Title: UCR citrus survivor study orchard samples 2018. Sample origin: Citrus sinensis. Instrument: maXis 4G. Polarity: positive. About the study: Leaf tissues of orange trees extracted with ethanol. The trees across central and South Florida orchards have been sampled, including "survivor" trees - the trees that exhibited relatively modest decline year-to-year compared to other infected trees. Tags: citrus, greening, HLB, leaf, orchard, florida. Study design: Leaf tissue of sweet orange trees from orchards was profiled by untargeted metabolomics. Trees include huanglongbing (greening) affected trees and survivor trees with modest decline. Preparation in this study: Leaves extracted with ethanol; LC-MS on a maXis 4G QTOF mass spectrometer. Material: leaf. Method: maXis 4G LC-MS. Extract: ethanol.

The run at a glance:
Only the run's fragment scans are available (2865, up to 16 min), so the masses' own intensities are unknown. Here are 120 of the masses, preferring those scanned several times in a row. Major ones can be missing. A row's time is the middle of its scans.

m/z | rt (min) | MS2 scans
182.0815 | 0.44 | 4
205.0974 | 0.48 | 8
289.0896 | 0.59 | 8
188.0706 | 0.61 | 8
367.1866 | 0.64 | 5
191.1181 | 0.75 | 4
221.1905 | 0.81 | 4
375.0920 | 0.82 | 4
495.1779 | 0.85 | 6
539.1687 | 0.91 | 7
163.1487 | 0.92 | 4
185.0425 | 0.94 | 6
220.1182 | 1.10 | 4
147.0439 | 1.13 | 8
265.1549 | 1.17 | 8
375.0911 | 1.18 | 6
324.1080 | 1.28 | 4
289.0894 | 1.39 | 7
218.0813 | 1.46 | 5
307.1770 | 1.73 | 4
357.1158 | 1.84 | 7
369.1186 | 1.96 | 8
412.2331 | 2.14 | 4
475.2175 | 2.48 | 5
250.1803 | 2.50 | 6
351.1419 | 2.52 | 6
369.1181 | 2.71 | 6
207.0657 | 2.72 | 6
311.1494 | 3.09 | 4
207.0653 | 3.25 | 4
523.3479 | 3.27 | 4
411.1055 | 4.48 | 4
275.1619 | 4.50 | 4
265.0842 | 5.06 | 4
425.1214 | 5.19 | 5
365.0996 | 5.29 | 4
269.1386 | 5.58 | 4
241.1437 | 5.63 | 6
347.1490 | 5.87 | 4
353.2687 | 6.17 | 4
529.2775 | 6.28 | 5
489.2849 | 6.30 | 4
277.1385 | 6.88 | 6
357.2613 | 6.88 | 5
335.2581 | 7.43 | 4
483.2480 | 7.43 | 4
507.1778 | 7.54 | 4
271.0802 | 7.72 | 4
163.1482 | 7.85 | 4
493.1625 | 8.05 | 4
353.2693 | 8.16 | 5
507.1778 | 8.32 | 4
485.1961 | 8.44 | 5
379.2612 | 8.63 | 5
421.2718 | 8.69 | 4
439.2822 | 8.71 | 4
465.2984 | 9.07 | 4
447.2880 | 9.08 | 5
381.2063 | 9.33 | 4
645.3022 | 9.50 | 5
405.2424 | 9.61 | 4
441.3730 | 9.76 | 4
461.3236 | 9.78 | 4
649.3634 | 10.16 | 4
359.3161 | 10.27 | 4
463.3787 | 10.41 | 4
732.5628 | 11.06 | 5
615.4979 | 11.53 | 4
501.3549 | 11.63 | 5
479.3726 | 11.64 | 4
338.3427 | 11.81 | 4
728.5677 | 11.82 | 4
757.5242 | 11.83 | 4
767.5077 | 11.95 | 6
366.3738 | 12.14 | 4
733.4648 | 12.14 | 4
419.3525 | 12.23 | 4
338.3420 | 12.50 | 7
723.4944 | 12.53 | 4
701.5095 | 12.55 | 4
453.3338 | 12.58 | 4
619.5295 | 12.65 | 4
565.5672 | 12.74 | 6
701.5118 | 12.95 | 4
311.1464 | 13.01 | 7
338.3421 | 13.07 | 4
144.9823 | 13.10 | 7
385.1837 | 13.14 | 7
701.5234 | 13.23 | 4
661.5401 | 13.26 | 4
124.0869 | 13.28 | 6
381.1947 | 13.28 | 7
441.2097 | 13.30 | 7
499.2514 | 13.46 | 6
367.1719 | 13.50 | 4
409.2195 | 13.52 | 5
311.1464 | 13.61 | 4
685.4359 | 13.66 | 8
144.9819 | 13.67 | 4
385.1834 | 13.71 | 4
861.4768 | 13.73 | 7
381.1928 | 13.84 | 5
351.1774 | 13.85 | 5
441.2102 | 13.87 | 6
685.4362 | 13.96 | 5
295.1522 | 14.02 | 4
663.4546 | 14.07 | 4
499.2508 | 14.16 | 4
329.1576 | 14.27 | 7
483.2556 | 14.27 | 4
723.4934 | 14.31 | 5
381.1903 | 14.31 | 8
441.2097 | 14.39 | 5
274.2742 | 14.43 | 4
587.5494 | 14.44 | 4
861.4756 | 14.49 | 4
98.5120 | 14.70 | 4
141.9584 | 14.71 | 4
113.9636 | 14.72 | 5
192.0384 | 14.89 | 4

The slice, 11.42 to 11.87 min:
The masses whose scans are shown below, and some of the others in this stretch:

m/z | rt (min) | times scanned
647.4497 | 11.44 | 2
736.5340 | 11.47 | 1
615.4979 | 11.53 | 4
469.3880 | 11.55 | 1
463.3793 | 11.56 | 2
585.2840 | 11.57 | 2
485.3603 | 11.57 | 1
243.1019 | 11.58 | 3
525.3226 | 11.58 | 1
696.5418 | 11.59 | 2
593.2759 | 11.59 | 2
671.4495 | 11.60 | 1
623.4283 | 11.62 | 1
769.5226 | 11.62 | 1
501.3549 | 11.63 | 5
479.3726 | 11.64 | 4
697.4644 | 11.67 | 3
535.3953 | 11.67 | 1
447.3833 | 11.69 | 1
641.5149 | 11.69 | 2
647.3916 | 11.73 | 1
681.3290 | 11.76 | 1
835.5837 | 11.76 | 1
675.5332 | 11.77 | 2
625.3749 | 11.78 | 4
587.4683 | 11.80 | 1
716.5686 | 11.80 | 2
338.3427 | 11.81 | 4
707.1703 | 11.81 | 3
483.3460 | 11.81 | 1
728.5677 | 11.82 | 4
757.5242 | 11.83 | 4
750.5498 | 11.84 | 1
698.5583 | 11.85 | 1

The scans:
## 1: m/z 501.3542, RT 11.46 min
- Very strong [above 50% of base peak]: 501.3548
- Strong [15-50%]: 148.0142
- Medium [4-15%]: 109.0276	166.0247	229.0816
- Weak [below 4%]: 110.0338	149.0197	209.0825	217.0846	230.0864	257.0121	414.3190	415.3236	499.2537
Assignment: Best ion formula, uncertain: C29H50NaO5+. This ion alone may not settle the call.

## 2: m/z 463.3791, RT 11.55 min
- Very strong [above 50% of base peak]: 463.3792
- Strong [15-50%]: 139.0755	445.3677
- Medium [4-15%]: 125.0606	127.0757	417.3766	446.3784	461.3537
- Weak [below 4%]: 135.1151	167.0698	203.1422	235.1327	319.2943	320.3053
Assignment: Best ion formula, uncertain: C29H51O4+.
Peak assignments:
463.3792: precursor
445.3677: C29H49O3+ (H2O lost)
235.1327: C14H19O3+
203.1422: C14H19O+
167.0698: C9H11O3+
139.0755: C8H11O2+
127.0757: C7H11O2+
125.0606: C7H9O2+

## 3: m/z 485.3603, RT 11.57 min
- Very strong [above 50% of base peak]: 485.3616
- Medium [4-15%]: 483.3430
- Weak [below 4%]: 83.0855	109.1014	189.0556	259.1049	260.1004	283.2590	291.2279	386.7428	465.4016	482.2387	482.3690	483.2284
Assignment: Best ion formula, uncertain: C29H50NaO4+.

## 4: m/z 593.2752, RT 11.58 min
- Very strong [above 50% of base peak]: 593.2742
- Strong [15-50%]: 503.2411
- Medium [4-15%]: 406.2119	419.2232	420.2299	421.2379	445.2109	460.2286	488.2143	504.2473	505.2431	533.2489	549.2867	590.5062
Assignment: Best ion formula, uncertain: C35H37N4O5+.
Peak assignments:
593.2742: precursor
549.2867: C34H37N4O3+ (CO2 lost)
503.2411: C29H33N3O5+•
460.2286: C32H30NO2+
445.2109: C27H29N2O4+
419.2232: C28H27N4+
406.2119: C24H28N3O3+

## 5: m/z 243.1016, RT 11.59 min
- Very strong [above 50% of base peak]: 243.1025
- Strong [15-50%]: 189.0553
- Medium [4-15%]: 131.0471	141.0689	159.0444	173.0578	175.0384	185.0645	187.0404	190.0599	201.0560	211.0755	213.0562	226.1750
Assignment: Ion formula C15H15O3+; adduct and structure open. This scan alone may not settle the call.

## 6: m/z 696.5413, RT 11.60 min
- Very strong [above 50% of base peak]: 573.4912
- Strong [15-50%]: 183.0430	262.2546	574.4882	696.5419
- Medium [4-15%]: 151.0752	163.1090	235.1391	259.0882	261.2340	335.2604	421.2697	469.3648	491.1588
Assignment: Ion formula C40H74NO8+; adduct and structure open. This scan alone may not settle the call.

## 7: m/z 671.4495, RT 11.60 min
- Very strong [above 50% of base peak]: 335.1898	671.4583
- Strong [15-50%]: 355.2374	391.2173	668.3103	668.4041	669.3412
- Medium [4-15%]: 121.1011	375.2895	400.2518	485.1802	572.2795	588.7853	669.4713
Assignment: Fragments with one fitting formula: 121.1011 C9H13+.

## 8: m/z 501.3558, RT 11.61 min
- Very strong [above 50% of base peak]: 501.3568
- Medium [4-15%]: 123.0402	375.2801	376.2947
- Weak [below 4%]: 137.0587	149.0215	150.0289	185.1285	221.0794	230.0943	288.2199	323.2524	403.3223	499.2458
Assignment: Best ion formula, uncertain: C29H50NaO5+. This ion alone may not settle the call.

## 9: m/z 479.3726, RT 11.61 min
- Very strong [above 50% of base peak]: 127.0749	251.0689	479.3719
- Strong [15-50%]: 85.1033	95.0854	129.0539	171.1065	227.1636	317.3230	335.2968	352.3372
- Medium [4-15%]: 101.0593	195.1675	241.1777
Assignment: Best ion formula, uncertain: C29H51O5+.

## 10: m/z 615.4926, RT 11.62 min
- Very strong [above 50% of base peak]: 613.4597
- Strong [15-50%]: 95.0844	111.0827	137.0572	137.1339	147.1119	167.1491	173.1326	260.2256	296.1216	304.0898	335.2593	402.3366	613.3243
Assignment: Fragments with one fitting formula: 173.1326 C13H17+.

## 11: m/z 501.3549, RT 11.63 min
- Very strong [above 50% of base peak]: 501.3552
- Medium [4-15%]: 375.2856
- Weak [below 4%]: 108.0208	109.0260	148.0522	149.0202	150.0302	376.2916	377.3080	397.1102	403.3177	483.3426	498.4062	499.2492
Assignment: Ion C29H50NaO5+, likely [M+Na]+ of C29H50O5; structure open. This ion alone may not settle the call.
Peak assignments:
501.3552: precursor
403.3177: C24H44NaO3+ (C5H6O2 lost)
375.2856: C22H40NaO3+
149.0202: C6H6NaO3+
109.0260: C4H6NaO2+

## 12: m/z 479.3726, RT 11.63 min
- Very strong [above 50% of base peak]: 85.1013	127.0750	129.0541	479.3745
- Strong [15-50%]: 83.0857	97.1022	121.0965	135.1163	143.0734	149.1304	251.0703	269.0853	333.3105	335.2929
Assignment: Appears at about the same time as scan 11, and the two masses fit one molecule, C29H50O5, as [M+Na]+ there and [M+H]+ here. The ion is then C29H51O5+.

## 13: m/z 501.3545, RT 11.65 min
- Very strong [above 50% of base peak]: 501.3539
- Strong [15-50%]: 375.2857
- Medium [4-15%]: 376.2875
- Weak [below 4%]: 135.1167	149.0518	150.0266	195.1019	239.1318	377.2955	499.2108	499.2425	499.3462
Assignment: Ion C29H50NaO5+, likely [M+Na]+ of C29H50O5; structure open. This ion alone may not settle the call.
Peak assignments:
501.3539: precursor
375.2857: C22H40NaO3+
195.1019: C11H15O3+
135.1167: C10H15+

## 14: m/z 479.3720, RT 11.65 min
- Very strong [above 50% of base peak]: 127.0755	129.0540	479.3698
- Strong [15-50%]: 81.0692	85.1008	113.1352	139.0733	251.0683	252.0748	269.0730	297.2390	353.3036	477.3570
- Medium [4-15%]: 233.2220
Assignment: Comes out with scan 11, and together they fit one molecule, C29H50O5, as [M+Na]+ there and [M+H]+ here. Without that clue: Fragments with one fitting formula: 127.0755 C7H11O2+, 85.1008 C6H13+.

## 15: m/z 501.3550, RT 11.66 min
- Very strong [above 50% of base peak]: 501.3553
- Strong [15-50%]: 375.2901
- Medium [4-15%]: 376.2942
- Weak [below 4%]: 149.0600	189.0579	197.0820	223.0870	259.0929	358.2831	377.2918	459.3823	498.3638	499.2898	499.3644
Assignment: Ion C29H50NaO5+, likely [M+Na]+ of C29H50O5; structure open. This ion alone may not settle the call.
Peak assignments:
501.3553: precursor
375.2901: C24H39O3+
149.0600: C9H9O2+

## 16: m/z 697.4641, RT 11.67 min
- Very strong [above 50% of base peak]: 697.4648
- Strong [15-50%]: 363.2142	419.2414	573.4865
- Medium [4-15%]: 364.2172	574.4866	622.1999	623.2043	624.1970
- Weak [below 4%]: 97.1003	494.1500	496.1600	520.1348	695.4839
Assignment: Unknown.

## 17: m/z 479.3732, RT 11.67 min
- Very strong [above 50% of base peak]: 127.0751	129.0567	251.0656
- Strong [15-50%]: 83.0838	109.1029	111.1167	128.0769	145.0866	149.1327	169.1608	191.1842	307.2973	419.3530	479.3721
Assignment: Appears at about the same time as scan 11, and the two masses fit one molecule, C29H50O5, as [M+Na]+ there and [M+H]+ here. So this ion is probably C29H51O5+.

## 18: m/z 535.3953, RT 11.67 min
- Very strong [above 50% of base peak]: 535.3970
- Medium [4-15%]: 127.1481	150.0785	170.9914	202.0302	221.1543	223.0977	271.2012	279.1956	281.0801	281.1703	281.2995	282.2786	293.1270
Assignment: Fragments with one fitting formula: 127.1481 C9H19+.

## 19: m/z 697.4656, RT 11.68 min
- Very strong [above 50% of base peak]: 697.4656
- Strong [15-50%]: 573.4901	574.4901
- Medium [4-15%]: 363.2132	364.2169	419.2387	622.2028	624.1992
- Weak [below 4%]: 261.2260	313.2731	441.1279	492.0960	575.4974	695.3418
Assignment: Best ion formula, uncertain: C40H66NaO8+.

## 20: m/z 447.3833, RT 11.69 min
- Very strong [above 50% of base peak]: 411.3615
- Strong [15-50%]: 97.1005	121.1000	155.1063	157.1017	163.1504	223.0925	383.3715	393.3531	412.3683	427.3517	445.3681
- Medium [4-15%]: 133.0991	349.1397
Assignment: Ion formula C29H51O3+; adduct and structure open.

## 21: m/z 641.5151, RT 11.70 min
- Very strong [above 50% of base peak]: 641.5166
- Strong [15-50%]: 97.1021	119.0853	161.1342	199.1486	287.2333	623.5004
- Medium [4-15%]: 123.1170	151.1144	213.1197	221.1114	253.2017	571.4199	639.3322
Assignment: Best ion formula, uncertain: C41H69O5+.

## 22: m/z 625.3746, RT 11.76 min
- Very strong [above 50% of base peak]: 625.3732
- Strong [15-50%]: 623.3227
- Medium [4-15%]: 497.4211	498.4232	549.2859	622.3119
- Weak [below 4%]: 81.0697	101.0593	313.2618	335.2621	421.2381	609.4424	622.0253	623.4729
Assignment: Fragments with one fitting formula: 101.0593 C5H9O2+, 81.0697 C6H9+.

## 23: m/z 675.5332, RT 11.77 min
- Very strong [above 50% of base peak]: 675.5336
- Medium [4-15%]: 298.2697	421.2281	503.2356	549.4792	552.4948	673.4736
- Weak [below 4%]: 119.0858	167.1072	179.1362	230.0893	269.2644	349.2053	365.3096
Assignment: Fragments with one fitting formula: 167.1072 C10H15O2+, 119.0858 C9H11+.

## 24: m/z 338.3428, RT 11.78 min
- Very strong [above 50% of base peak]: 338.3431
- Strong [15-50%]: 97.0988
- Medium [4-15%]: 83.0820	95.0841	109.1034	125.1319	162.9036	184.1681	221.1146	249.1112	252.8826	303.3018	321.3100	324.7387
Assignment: Ion formula C22H44NO+; adduct and structure open. This scan alone may not settle the call.

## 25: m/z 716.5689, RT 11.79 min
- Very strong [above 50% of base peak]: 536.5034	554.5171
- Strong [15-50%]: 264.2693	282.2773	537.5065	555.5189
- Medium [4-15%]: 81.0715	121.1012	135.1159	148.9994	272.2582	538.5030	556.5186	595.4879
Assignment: Ion formula C40H78NO9+; adduct and structure open. This scan alone may not settle the call.

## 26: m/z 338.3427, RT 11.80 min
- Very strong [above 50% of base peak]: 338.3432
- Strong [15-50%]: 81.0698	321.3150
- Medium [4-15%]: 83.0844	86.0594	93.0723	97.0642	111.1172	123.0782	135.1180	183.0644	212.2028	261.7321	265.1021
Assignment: Ion formula C22H44NO+; adduct and structure open. This scan alone may not settle the call.

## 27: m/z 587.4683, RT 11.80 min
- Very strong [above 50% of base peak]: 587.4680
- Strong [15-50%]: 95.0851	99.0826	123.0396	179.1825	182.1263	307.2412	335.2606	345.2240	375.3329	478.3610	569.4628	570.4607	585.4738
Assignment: Ion formula C37H63O5+; adduct and structure open. This scan alone may not settle the call. Much of the strong signal is not assigned to this ion.

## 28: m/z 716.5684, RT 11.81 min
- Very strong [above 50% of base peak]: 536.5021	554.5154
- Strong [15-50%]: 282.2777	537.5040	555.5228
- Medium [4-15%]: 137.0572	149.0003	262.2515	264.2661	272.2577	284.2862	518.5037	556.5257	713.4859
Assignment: [M+H-H2O]+ of HexCer 34:0;O4, C40H79NO10.
Peak assignments:
554.5154: C34H68NO4+
536.5021: C34H66NO3+
272.2577: C16H34NO2+

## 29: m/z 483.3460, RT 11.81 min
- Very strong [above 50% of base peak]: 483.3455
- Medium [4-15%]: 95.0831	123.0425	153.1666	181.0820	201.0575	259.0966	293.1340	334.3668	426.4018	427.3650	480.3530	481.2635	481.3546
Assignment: Best ion formula, uncertain: C29H48NaO4+. This ion alone may not settle the call.

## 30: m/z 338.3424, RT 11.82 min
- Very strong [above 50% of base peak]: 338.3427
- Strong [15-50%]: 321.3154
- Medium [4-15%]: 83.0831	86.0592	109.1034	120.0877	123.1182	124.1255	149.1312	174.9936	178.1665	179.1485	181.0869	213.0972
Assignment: Best ion formula, uncertain: C22H44NO+.

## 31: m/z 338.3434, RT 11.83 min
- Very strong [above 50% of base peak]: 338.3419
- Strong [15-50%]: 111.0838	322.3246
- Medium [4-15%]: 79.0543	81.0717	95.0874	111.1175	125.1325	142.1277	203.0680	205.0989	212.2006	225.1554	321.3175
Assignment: Losses from the precursor: NH3 to 321.3175. Fragments with one fitting formula: 125.1325 C9H17+, 79.0543 C6H7+.

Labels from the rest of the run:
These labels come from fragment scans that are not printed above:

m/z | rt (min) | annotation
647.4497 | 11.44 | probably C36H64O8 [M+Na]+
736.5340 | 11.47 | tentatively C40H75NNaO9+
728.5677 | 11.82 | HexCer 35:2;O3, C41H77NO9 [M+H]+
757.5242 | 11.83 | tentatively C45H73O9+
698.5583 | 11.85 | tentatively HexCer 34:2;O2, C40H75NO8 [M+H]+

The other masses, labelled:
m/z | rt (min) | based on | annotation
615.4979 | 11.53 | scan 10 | unlabelled
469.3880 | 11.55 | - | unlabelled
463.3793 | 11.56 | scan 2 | tentatively C29H51O4+
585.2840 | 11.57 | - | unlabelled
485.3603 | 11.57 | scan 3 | tentatively C29H50NaO4+
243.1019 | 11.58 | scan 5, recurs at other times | probably C15H15O3+ (perhaps background, or a peak's tail)
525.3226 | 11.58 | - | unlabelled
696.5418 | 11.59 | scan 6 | probably C40H74NO8+
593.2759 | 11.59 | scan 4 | tentatively C35H37N4O5+
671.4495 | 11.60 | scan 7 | unlabelled
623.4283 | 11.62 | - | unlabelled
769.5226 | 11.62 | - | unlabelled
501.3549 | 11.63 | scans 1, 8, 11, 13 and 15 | probably C29H50O5 [M+Na]+
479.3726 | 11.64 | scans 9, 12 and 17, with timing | probably [M+H]+ of the molecule that gives 501.3549 (C29H50O5)
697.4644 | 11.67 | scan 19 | tentatively C40H66NaO8+
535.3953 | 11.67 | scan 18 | unlabelled
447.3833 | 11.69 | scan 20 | probably C29H51O3+
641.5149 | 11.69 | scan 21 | tentatively C41H69O5+
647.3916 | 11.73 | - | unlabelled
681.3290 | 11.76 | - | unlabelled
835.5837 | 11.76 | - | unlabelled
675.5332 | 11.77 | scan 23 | unlabelled
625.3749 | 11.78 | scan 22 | unlabelled
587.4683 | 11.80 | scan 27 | probably C37H63O5+ (the spectrum may be mixed)
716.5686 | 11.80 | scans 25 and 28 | HexCer 34:0;O4, C40H79NO10 [M+H-H2O]+
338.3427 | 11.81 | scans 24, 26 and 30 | probably C22H44NO+
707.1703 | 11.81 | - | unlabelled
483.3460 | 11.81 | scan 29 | tentatively C29H48NaO4+
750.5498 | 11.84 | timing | probably [M+Na]+ of the molecule that gives 728.5677 (HexCer 35:2;O3)

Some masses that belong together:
- At 11.63 min, 2 masses probably come from one molecule, C29H50O5: 501.3549 [M+Na]+ and 479.3726 [M+H]+.
- At 11.82 min, 2 masses probably come from one molecule, HexCer 35:2;O3 (C41H77NO9): 728.5677 [M+H]+ and 750.5498 [M+Na]+.